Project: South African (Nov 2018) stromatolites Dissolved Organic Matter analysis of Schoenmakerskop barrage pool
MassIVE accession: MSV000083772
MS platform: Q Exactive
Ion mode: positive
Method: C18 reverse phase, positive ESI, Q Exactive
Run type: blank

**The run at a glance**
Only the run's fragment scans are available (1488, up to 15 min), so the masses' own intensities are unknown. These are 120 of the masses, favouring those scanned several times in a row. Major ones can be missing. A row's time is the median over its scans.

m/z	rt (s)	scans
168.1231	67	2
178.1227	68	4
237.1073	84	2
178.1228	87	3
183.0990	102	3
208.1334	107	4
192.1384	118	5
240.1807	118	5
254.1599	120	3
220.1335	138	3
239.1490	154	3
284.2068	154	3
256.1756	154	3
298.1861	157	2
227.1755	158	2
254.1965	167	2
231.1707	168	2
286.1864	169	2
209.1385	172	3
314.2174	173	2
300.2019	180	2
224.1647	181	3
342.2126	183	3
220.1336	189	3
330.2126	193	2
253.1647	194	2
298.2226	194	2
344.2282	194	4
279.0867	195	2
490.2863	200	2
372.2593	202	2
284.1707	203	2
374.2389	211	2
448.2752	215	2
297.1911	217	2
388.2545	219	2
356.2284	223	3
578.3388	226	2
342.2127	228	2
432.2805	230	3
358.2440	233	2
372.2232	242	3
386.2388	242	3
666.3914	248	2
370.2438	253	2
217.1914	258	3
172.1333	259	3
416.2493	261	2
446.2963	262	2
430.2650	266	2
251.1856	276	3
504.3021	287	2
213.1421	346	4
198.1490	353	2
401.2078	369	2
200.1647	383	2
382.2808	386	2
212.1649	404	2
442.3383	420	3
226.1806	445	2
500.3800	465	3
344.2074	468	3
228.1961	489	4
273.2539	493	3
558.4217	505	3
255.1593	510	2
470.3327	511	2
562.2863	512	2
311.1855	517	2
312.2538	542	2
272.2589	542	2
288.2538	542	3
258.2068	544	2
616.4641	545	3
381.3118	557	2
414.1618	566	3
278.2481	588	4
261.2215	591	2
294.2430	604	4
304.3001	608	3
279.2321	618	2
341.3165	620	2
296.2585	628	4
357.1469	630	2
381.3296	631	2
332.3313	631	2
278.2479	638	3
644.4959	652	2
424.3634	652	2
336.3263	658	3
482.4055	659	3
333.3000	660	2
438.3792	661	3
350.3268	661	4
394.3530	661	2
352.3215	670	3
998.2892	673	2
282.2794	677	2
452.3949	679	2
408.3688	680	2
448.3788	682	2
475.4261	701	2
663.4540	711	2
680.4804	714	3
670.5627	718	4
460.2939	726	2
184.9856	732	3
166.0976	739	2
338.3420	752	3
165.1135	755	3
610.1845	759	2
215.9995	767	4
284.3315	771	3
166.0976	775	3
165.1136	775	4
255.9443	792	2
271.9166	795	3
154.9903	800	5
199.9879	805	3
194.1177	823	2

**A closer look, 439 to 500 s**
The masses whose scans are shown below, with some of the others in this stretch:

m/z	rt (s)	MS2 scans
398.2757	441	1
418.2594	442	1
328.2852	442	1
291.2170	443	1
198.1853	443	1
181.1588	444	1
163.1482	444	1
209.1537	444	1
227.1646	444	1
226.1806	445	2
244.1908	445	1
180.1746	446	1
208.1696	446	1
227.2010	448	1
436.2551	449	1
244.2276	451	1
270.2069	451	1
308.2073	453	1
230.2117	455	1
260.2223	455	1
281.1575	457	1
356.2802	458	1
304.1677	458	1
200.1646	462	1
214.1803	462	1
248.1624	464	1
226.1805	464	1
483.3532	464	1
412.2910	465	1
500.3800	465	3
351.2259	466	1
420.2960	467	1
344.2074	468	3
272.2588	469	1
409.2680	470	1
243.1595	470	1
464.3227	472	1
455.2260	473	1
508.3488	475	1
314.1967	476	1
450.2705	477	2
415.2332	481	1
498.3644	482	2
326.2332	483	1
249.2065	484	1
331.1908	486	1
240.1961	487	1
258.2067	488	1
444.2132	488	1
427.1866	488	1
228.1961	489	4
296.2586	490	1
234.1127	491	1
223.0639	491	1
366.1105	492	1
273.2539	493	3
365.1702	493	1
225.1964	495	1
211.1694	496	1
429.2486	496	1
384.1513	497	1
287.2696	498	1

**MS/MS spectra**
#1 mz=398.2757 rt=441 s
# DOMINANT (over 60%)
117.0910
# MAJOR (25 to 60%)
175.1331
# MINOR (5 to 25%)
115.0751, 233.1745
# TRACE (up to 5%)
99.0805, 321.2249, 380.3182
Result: Likely formula C18H36O8 ([M+NH4]+, ion C18H40NO8+). (p = 0.89). Class: Organooxygen compounds.
Peak assignments:
  99.0805 = C6H11O+
  115.0751 = C6H11O2+
  117.0910 = C6H13O2+
  175.1331 = C9H19O3+
  233.1745 = C12H25O4+

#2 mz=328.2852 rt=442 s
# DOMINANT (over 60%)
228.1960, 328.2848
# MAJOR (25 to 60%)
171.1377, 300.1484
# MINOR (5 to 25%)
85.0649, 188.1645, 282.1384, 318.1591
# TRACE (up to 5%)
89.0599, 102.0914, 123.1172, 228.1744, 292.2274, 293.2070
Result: Ion formula probably C19H38NO3+. (p = 0.61).
Peak assignments:
  85.0649 = C5H9O+
  102.0914 = C5H12NO+
  123.1172 = C9H15+
  171.1377 = C10H19O2+
  188.1645 = C10H22NO2+
  228.1960 = C13H26NO2+
  328.2848 = C19H38NO3+ precursor

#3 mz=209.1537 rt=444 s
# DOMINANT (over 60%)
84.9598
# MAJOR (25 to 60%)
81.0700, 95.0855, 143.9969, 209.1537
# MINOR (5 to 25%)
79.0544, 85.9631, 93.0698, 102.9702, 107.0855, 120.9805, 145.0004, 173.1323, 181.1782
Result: Composition C13H21O2+; not identified further. Some main peaks are unassigned, so the spectrum may be mixed.

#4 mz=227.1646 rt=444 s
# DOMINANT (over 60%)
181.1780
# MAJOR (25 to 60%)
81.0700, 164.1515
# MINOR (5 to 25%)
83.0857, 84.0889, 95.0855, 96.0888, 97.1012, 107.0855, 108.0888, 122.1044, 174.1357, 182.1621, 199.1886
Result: Likely formula C13H22O3 ([M+H]+, ion C13H23O3+).

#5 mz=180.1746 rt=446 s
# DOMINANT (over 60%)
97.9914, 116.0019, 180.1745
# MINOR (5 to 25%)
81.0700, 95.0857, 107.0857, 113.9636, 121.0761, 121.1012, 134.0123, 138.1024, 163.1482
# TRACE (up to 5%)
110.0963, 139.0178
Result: Ion formula probably C12H22N+. This scan alone may not settle the call. Some main peaks are unassigned, so the spectrum may be mixed.

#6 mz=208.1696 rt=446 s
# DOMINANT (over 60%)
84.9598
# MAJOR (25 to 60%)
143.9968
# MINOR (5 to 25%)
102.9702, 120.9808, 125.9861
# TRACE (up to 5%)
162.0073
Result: Ion formula probably C13H22NO+. This ion alone may not settle the call. Some main peaks are unassigned, so the spectrum may be mixed.

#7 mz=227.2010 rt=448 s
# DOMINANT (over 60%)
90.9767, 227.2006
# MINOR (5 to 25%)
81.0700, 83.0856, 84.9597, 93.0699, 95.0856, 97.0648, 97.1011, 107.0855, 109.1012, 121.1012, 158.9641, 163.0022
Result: Likely formula C14H26O2 ([M+H]+, ion C14H27O2+). (p = 0.85).
Peak assignments:
  81.0700 = C6H9+
  83.0856 = C6H11+
  93.0699 = C7H9+
  95.0856 = C7H11+
  97.0648 = C6H9O+
  97.1011 = C7H13+
  107.0855 = C8H11+
  109.1012 = C8H13+
  121.1012 = C9H13+
  227.2006 = C14H27O2+ precursor

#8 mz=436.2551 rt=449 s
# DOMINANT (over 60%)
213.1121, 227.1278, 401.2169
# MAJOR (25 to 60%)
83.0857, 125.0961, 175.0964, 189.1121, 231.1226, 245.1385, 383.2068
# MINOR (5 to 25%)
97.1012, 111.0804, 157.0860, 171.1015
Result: Ion formula probably C20H38NO9+.
Peak assignments:
  83.0857 = C6H11+
  97.1012 = C7H13+
  111.0804 = C7H11O+
  125.0961 = C8H13O+
  157.0860 = C8H13O3+
  171.1015 = C9H15O3+
  175.0964 = C8H15O4+
  189.1121 = C9H17O4+
  213.1121 = C11H17O4+
  227.1278 = C12H19O4+
  231.1226 = C11H19O5+
  245.1385 = C12H21O5+
  383.2068 = C20H31O7+ loss of 2 H2O + NH3
  401.2169 = C20H33O8+ loss of H2O + NH3

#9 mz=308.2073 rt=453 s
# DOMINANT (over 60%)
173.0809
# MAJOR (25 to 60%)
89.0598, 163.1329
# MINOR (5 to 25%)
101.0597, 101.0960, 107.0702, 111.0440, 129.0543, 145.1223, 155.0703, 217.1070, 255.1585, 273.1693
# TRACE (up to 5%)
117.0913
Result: Composition C14H30NO6+; not identified further. (p = 1.00).
Peak assignments:
  89.0598 = C4H9O2+
  101.0597 = C5H9O2+
  101.0960 = C6H13O+
  107.0702 = C4H11O3+
  111.0440 = C6H7O2+
  117.0913 = C6H13O2+
  129.0543 = C6H9O3+
  145.1223 = C8H17O2+
  155.0703 = C8H11O3+
  163.1329 = C8H19O3+
  255.1585 = C14H23O4+ loss of 2 H2O + NH3
  273.1693 = C14H25O5+ loss of H2O + NH3

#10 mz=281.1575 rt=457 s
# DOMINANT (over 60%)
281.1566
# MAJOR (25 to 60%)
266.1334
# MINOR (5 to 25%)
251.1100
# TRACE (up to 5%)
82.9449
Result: Candidate ion formulas, none certain: C16H25O2S+, score 0.66. If right, neutral C16H24O2S, [M+H]+.

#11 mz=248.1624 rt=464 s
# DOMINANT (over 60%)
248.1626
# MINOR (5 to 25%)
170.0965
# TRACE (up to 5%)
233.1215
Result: Composition C13H23NNaO2+; not identified further. This ion alone may not settle the call.

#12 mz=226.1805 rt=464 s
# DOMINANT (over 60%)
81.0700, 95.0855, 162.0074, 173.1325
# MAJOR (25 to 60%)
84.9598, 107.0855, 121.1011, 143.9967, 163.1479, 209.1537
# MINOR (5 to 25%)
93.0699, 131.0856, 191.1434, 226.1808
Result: Composition C13H24NO2+; not identified further. (p = 0.94).
Peak assignments:
  81.0700 = C6H9+
  93.0699 = C7H9+
  95.0855 = C7H11+
  107.0855 = C8H11+
  121.1011 = C9H13+
  131.0856 = C10H11+
  163.1479 = C12H19+ loss of CH5NO2
  173.1325 = C13H17+ loss of 2 H2O + NH3
  191.1434 = C13H19O+ loss of H2O + NH3
  209.1537 = C13H21O2+ loss of NH3
  226.1808 = C13H24NO2+ precursor

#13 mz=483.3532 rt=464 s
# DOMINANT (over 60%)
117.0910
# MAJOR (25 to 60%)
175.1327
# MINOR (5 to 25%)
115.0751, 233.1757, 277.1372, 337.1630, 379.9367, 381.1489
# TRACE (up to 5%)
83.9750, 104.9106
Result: Tentatively PPG (8), CC(O)COC(C)COC(C)COC(C)COC(C)COC(C)COC(C)COC(C)CO (C24H50O9, [M+H]+). (p = 0.60). Class: Organooxygen compounds.
Peak assignments:
  115.0751 = C6H11O2+
  117.0910 = C6H13O2+
  175.1327 = C9H19O3+
  233.1757 = C12H25O4+
Ranked candidates for C24H50O9 [M+H]+:
  PPG (8), CC(O)COC(C)COC(C)COC(C)COC(C)COC(C)COC(C)COC(C)CO: 0.60
  CC(O)COC(C)COC(C)COC(C)COCC(C)OCC(C)OCC(C)OCC(C)O: 0.06
  OCCCOCCCOCCCOCCCOCCCOCCCOCCCOCCCO: 0.06
  not listed: 0.28

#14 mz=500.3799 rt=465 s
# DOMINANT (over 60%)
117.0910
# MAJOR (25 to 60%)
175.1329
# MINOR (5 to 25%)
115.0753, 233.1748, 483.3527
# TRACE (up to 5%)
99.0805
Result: Appears at about the same time as scan 13, and the two masses fit one molecule, C24H50O9, as [M+H]+ there and [M+NH4]+ here. Likely PPG (8), CC(O)COC(C)COC(C)COC(C)COC(C)COC(C)COC(C)COC(C)CO (C24H50O9, [M+NH4]+). (p = 0.77). Class: Organooxygen compounds.
Peak assignments:
  99.0805 = C6H11O+
  115.0753 = C6H11O2+
  117.0910 = C6H13O2+
  175.1329 = C9H19O3+
  233.1748 = C12H25O4+
  483.3527 = C24H51O9+ loss of NH3
Ranked candidates for C24H50O9 [M+NH4]+:
  PPG (8), CC(O)COC(C)COC(C)COC(C)COC(C)COC(C)COC(C)COC(C)CO: 0.77
  OCCCOCCCOCCCOCCCOCCCOCCCOCCCOCCCO: 0.05
  CC(O)COC(C)COC(C)COC(C)COCC(C)OCC(C)OCC(C)OCC(C)O: 0.04
  not listed: 0.14

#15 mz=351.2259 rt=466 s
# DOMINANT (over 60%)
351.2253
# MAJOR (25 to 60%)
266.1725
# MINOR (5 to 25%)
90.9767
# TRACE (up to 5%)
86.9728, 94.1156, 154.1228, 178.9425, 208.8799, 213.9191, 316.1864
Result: Ion formula probably C17H32N2NaO4+. (p = 0.52).
Peak assignments:
  154.1228 = C9H16NO+
  266.1725 = C13H25NNaO3+ loss of C4H7NO
  351.2253 = C17H32N2NaO4+ precursor

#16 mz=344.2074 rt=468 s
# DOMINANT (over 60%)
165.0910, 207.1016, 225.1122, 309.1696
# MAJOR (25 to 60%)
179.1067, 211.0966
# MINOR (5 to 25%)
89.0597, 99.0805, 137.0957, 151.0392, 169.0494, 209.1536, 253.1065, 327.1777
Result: Likely formula C17H26O6 ([M+NH4]+, ion C17H30NO6+). (p = 0.99).
Peak assignments:
  89.0597 = C4H9O2+
  99.0805 = C6H11O+
  137.0957 = C9H13O+
  151.0392 = C8H7O3+
  165.0910 = C10H13O2+
  169.0494 = C8H9O4+
  179.1067 = C11H15O2+
  209.1536 = C13H21O2+
  211.0966 = C11H15O4+
  225.1122 = C12H17O4+
  309.1696 = C17H25O5+ loss of H2O + NH3

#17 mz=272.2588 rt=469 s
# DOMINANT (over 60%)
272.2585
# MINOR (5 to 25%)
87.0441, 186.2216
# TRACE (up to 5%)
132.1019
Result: [M]+ of C16H34NO2; probably 3-carboxypropyl-decyl-dimethylazanium, CCCCCCCCCC[N+](C)(C)CCCC(=O)O or a near isomer. (p = 0.76). Class: Fatty Acyls.
Peak assignments:
  87.0441 = C4H7O2+
  132.1019 = C6H14NO2+
  186.2216 = C12H28N+ loss of C4H6O2
  272.2585 = C16H34NO2+ precursor

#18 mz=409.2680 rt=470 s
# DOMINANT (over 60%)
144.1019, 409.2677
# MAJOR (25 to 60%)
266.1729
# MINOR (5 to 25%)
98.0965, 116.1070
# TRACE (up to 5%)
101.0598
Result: Low-mass fragments fit 144.1019 C7H14NO2+, 116.1070 C6H14NO+, 101.0598 C5H9O2+, 98.0965 C6H12N+.

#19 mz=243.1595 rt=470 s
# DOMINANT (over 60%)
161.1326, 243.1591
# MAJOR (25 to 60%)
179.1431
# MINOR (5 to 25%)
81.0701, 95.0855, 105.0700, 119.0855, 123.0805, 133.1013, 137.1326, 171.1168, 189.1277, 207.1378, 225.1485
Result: Tentatively the lipid FA 13:2;O2 (C13H22O4, [M+H]+). (p = 0.51).
Peak assignments:
  81.0701 = C6H9+
  95.0855 = C7H11+
  105.0700 = C8H9+
  119.0855 = C9H11+
  123.0805 = C8H11O+
  133.1013 = C10H13+
  137.1326 = C10H17+
  161.1326 = C12H17+
  171.1168 = C13H15+
  179.1431 = C12H19O+ loss of CH2O2 + H2O
  189.1277 = C13H17O+ loss of 3 H2O
  207.1378 = C13H19O2+ loss of 2 H2O
  225.1485 = C13H21O3+ loss of H2O
  243.1591 = C13H23O4+ precursor

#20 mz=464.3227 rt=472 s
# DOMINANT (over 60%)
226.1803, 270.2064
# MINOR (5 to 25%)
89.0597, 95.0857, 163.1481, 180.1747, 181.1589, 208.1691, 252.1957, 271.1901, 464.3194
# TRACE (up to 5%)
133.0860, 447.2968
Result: Candidate ion formulas, none certain: C23H46NO8+, score 0.80; C24H50NO3S2+, score 0.14. If right, neutral C23H42O8, [M+NH4]+. If C23H46NO8+: fragments: 447.2968 C23H43O8+, 271.1901 C15H27O4+, 270.2064 C15H28NO3+, 252.1957 C15H26NO2+, 226.1803 C13H24NO2+, 208.1691 C13H22NO+, 181.1589 C12H21O+, 180.1747 C12H22N+, 163.1481 C12H19+, 133.0860 C6H13O3+, 95.0857 C7H11+, 89.0597 C4H9O2+.

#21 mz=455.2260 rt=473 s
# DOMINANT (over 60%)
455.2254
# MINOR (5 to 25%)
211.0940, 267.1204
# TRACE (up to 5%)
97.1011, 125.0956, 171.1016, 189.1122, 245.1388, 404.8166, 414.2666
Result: Ion formula probably C21H36NaO9+.
Peak assignments:
  97.1011 = C7H13+
  125.0956 = C8H13O+
  171.1016 = C9H15O3+
  189.1122 = C9H17O4+
  211.0940 = C9H16NaO4+
  245.1388 = C12H21O5+
  267.1204 = C12H20NaO5+
  455.2254 = C21H36NaO9+ precursor

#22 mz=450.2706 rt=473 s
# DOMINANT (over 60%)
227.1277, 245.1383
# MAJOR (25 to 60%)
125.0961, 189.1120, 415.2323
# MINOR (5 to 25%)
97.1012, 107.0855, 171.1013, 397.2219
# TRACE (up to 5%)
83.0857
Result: Ion formula probably C21H40NO9+.
Peak assignments:
  83.0857 = C6H11+
  97.1012 = C7H13+
  107.0855 = C8H11+
  125.0961 = C8H13O+
  171.1013 = C9H15O3+
  189.1120 = C9H17O4+
  227.1277 = C12H19O4+
  245.1383 = C12H21O5+
  397.2219 = C21H33O7+ loss of 2 H2O + NH3
  415.2323 = C21H35O8+ loss of H2O + NH3

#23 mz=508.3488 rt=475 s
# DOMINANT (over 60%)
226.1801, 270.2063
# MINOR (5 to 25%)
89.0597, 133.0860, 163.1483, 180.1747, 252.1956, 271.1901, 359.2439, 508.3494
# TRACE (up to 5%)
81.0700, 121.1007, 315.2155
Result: Candidate ion formulas, none certain: C25H50NO9+, score 0.89. If right, neutral C25H46O9, [M+NH4]+. If C25H50NO9+: fragment formulas: 359.2439 C19H35O6+, 271.1901 C15H27O4+, 270.2063 C15H28NO3+, 252.1956 C15H26NO2+, 226.1801 C13H24NO2+, 180.1747 C12H22N+, 163.1483 C12H19+, 133.0860 C6H13O3+, 121.1007 C9H13+, 89.0597 C4H9O2+, 81.0700 C6H9+.

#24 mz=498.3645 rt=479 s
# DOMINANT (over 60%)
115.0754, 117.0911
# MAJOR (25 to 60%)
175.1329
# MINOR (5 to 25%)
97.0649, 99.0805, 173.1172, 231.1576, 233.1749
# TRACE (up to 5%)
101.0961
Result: Likely formula C24H48O9 ([M+NH4]+, ion C24H52NO9+). (p = 0.92).
Peak assignments:
  97.0649 = C6H9O+
  99.0805 = C6H11O+
  101.0961 = C6H13O+
  115.0754 = C6H11O2+
  117.0911 = C6H13O2+
  173.1172 = C9H17O3+
  175.1329 = C9H19O3+
  233.1749 = C12H25O4+

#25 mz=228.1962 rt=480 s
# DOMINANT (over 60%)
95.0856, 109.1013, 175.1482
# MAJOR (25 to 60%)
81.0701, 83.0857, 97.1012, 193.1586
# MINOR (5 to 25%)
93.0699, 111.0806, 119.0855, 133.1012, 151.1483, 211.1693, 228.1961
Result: Composition C13H26NO2+; not identified further. (p = 1.00). Class: Fatty Acyls.
Peak assignments:
  81.0701 = C6H9+
  83.0857 = C6H11+
  93.0699 = C7H9+
  95.0856 = C7H11+
  97.1012 = C7H13+
  109.1013 = C8H13+
  111.0806 = C7H11O+
  119.0855 = C9H11+
  133.1012 = C10H13+
  151.1483 = C11H19+ loss of C2H7NO2
  175.1482 = C13H19+ loss of 2 H2O + NH3
  193.1586 = C13H21O+ loss of H2O + NH3
  211.1693 = C13H23O2+ loss of NH3
  228.1961 = C13H26NO2+ precursor

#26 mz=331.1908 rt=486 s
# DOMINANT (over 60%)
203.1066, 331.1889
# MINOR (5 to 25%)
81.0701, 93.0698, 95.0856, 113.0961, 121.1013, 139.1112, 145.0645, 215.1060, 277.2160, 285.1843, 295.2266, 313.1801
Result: Tentatively 15-Hydroxy-7-oxodehydroabietic acid, CC(C)(O)c1ccc2c(c1)C(=O)CC1C(C)(C(=O)O)CCCC21C (C20H26O4, [M+H]+). (p = 0.50).
Peak assignments:
  81.0701 = C6H9+
  93.0698 = C7H9+
  95.0856 = C7H11+
  113.0961 = C7H13O+
  121.1013 = C9H13+
  139.1112 = C9H15O+
  145.0645 = C10H9O+
  203.1066 = C13H15O2+
  215.1060 = C14H15O2+
  285.1843 = C19H25O2+ loss of CH2O2
  313.1801 = C20H25O3+ loss of H2O
  331.1889 = C20H27O4+ precursor
Ranked candidates for C20H26O4 [M+H]+:
  15-Hydroxy-7-oxodehydroabietic acid, CC(C)(O)c1ccc2c(c1)C(=O)CC1C(C)(C(=O)O)CCCC21C: 0.50
  CCc1c(C(=O)O)ccc2c1CCC1C(C)(C(=O)O)CCCC21C: 0.03
  not listed: 0.47

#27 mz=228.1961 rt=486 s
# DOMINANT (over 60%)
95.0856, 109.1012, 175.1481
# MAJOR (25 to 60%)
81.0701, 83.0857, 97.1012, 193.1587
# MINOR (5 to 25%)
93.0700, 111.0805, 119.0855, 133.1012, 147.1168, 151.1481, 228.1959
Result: Composition C13H26NO2+; not identified further. (p = 1.00). Class: Fatty Acyls.
Peak assignments:
  81.0701 = C6H9+
  83.0857 = C6H11+
  93.0700 = C7H9+
  95.0856 = C7H11+
  97.1012 = C7H13+
  109.1012 = C8H13+
  111.0805 = C7H11O+
  119.0855 = C9H11+
  133.1012 = C10H13+
  147.1168 = C11H15+
  151.1481 = C11H19+ loss of C2H7NO2
  175.1481 = C13H19+ loss of 2 H2O + NH3
  193.1587 = C13H21O+ loss of H2O + NH3
  228.1959 = C13H26NO2+ precursor

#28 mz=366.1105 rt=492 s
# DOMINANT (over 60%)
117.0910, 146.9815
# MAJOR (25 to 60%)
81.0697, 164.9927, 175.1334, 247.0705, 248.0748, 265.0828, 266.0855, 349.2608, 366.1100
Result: Composition C19H21KNO4+; not identified further. This ion alone may not settle the call.

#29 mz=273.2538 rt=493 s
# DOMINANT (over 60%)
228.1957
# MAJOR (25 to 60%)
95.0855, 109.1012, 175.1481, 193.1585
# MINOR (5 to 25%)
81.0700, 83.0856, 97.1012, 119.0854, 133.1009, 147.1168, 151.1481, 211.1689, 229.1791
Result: Candidate ion formulas, none certain: C15H33N2O2+, score 0.18. Precursor loses C2H7N to 228.1957. Low-mass fragments fit 151.1481 C11H19+, 109.1012 C8H13+, 97.1012 C7H13+, 95.0855 C7H11+, 83.0856 C6H11+, 81.0700 C6H9+.

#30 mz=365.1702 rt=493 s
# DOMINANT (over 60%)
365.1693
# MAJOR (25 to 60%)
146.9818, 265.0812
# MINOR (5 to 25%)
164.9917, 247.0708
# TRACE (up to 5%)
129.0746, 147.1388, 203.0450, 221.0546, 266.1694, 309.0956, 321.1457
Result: Likely bis(2-butoxyethyl) 2-hydroxyethyl phosphate, CCCCOCCOP(=O)(OCCO)OCCOCCCC (C14H31O7P, [M+Na]+). (p = 0.74). Class: Organic phosphoric acids and derivatives.
Peak assignments:
  146.9818 = C2H5NaO4P+
  147.1388 = C8H19O2+
  164.9917 = C2H7NaO5P+
  203.0450 = C6H13NaO4P+
  221.0546 = C6H15NaO5P+
  247.0708 = C8H17NaO5P+
  265.0812 = C8H19NaO6P+
  365.1693 = C14H31NaO7P+ precursor
Ranked candidates for C14H31O7P [M+Na]+:
  bis(2-butoxyethyl) 2-hydroxyethyl phosphate, CCCCOCCOP(=O)(OCCO)OCCOCCCC: 0.74
  not listed: 0.26

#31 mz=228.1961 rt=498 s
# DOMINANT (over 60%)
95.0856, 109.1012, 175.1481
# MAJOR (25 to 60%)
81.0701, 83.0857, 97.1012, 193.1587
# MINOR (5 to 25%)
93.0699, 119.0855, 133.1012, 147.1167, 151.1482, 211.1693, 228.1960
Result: Composition C13H26NO2+; not identified further. (p = 1.00). Class: Fatty Acyls.
Peak assignments:
  81.0701 = C6H9+
  83.0857 = C6H11+
  93.0699 = C7H9+
  95.0856 = C7H11+
  97.1012 = C7H13+
  109.1012 = C8H13+
  119.0855 = C9H11+
  133.1012 = C10H13+
  147.1167 = C11H15+
  151.1482 = C11H19+ loss of C2H7NO2
  175.1481 = C13H19+ loss of 2 H2O + NH3
  193.1587 = C13H21O+ loss of H2O + NH3
  211.1693 = C13H23O2+ loss of NH3
  228.1960 = C13H26NO2+ precursor

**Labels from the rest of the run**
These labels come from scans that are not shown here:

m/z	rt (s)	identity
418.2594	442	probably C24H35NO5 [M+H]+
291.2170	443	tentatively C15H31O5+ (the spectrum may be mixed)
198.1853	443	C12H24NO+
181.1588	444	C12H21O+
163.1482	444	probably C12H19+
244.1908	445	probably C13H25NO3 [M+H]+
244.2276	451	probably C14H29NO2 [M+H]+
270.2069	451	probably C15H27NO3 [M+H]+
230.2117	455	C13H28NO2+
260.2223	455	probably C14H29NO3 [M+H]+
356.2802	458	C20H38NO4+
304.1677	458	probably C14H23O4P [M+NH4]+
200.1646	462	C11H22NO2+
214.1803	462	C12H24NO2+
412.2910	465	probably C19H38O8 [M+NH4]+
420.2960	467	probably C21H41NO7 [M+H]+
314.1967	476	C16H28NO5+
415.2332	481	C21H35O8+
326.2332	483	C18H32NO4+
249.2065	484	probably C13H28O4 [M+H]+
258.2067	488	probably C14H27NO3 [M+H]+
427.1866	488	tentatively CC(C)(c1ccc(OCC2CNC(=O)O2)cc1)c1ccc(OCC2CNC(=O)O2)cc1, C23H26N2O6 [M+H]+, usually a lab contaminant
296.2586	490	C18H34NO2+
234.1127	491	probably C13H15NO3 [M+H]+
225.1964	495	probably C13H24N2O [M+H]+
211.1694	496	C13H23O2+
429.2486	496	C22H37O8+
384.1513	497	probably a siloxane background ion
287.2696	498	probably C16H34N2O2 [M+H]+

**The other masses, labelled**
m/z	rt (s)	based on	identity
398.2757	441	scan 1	probably C18H36O8 [M+NH4]+
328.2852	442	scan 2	tentatively C19H38NO3+
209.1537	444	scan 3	probably C13H21O2+ (the spectrum may be mixed)
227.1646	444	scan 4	probably C13H22O3 [M+H]+
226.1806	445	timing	probably [M+H-H2O]+ of the molecule that gives 244.1908 (C13H25NO3)
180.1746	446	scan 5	tentatively C12H22N+ (the spectrum may be mixed)
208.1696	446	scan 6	tentatively C13H22NO+ (the spectrum may be mixed)
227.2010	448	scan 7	probably C14H26O2 [M+H]+
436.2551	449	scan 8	tentatively C20H38NO9+
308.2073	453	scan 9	C14H30NO6+
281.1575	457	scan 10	no label
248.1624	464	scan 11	probably C13H23NNaO2+
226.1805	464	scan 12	C13H24NO2+
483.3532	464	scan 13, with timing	probably [M+H]+ of the molecule that gives 500.3800 (likely PPG (8)), usually a lab contaminant
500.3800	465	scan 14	likely PPG (8), C24H50O9 [M+NH4]+, usually a lab contaminant
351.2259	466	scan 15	tentatively C17H32N2NaO4+
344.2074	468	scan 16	probably C17H26O6 [M+NH4]+
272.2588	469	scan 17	likely 3-carboxypropyl-decyl-dimethylazanium or an isomer, C16H34NO2 [M]+, usually a lab contaminant
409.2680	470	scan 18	no label
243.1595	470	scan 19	tentatively FA 13:2;O2, C13H22O4 [M+H]+
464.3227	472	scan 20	no label
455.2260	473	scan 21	tentatively C21H36NaO9+
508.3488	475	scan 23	no label
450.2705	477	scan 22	tentatively C21H40NO9+
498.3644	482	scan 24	probably C24H48O9 [M+NH4]+
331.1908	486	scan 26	tentatively 15-Hydroxy-7-oxodehydroabietic acid, C20H26O4 [M+H]+
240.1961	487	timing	probably [M+H-H2O]+ of the molecule that gives 258.2067 (C14H27NO3)
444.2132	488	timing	probably [M+NH4]+ of the molecule that gives 427.1866 (C23H26N2O6), usually a lab contaminant
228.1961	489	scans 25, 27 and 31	C13H26NO2+
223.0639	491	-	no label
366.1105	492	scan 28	probably C19H21KNO4+
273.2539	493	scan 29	no label
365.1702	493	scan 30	likely bis(2-butoxyethyl) 2-hydroxyethyl phosphate, C14H31O7P [M+Na]+, usually a lab contaminant

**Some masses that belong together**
- At 445 s, 2 masses probably come from one molecule, C13H25NO3: 244.1908 [M+H]+ and 226.1806 [M+H-H2O]+.
- At 465 s, 2 masses probably come from one molecule, likely PPG (8) (C24H50O9), usually a lab contaminant: 500.3800 [M+NH4]+ and 483.3532 [M+H]+.
- At 488 s, 2 masses probably come from one molecule, C14H27NO3: 258.2067 [M+H]+ and 240.1961 [M+H-H2O]+.
- At 488 s, 2 masses probably come from one molecule, tentatively CC(C)(c1ccc(OCC2CNC(=O)O2)cc1)c1ccc(OCC2CNC(=O)O2)cc1 (C23H26N2O6), usually a lab contaminant: 427.1866 [M+H]+ and 444.2132 [M+NH4]+.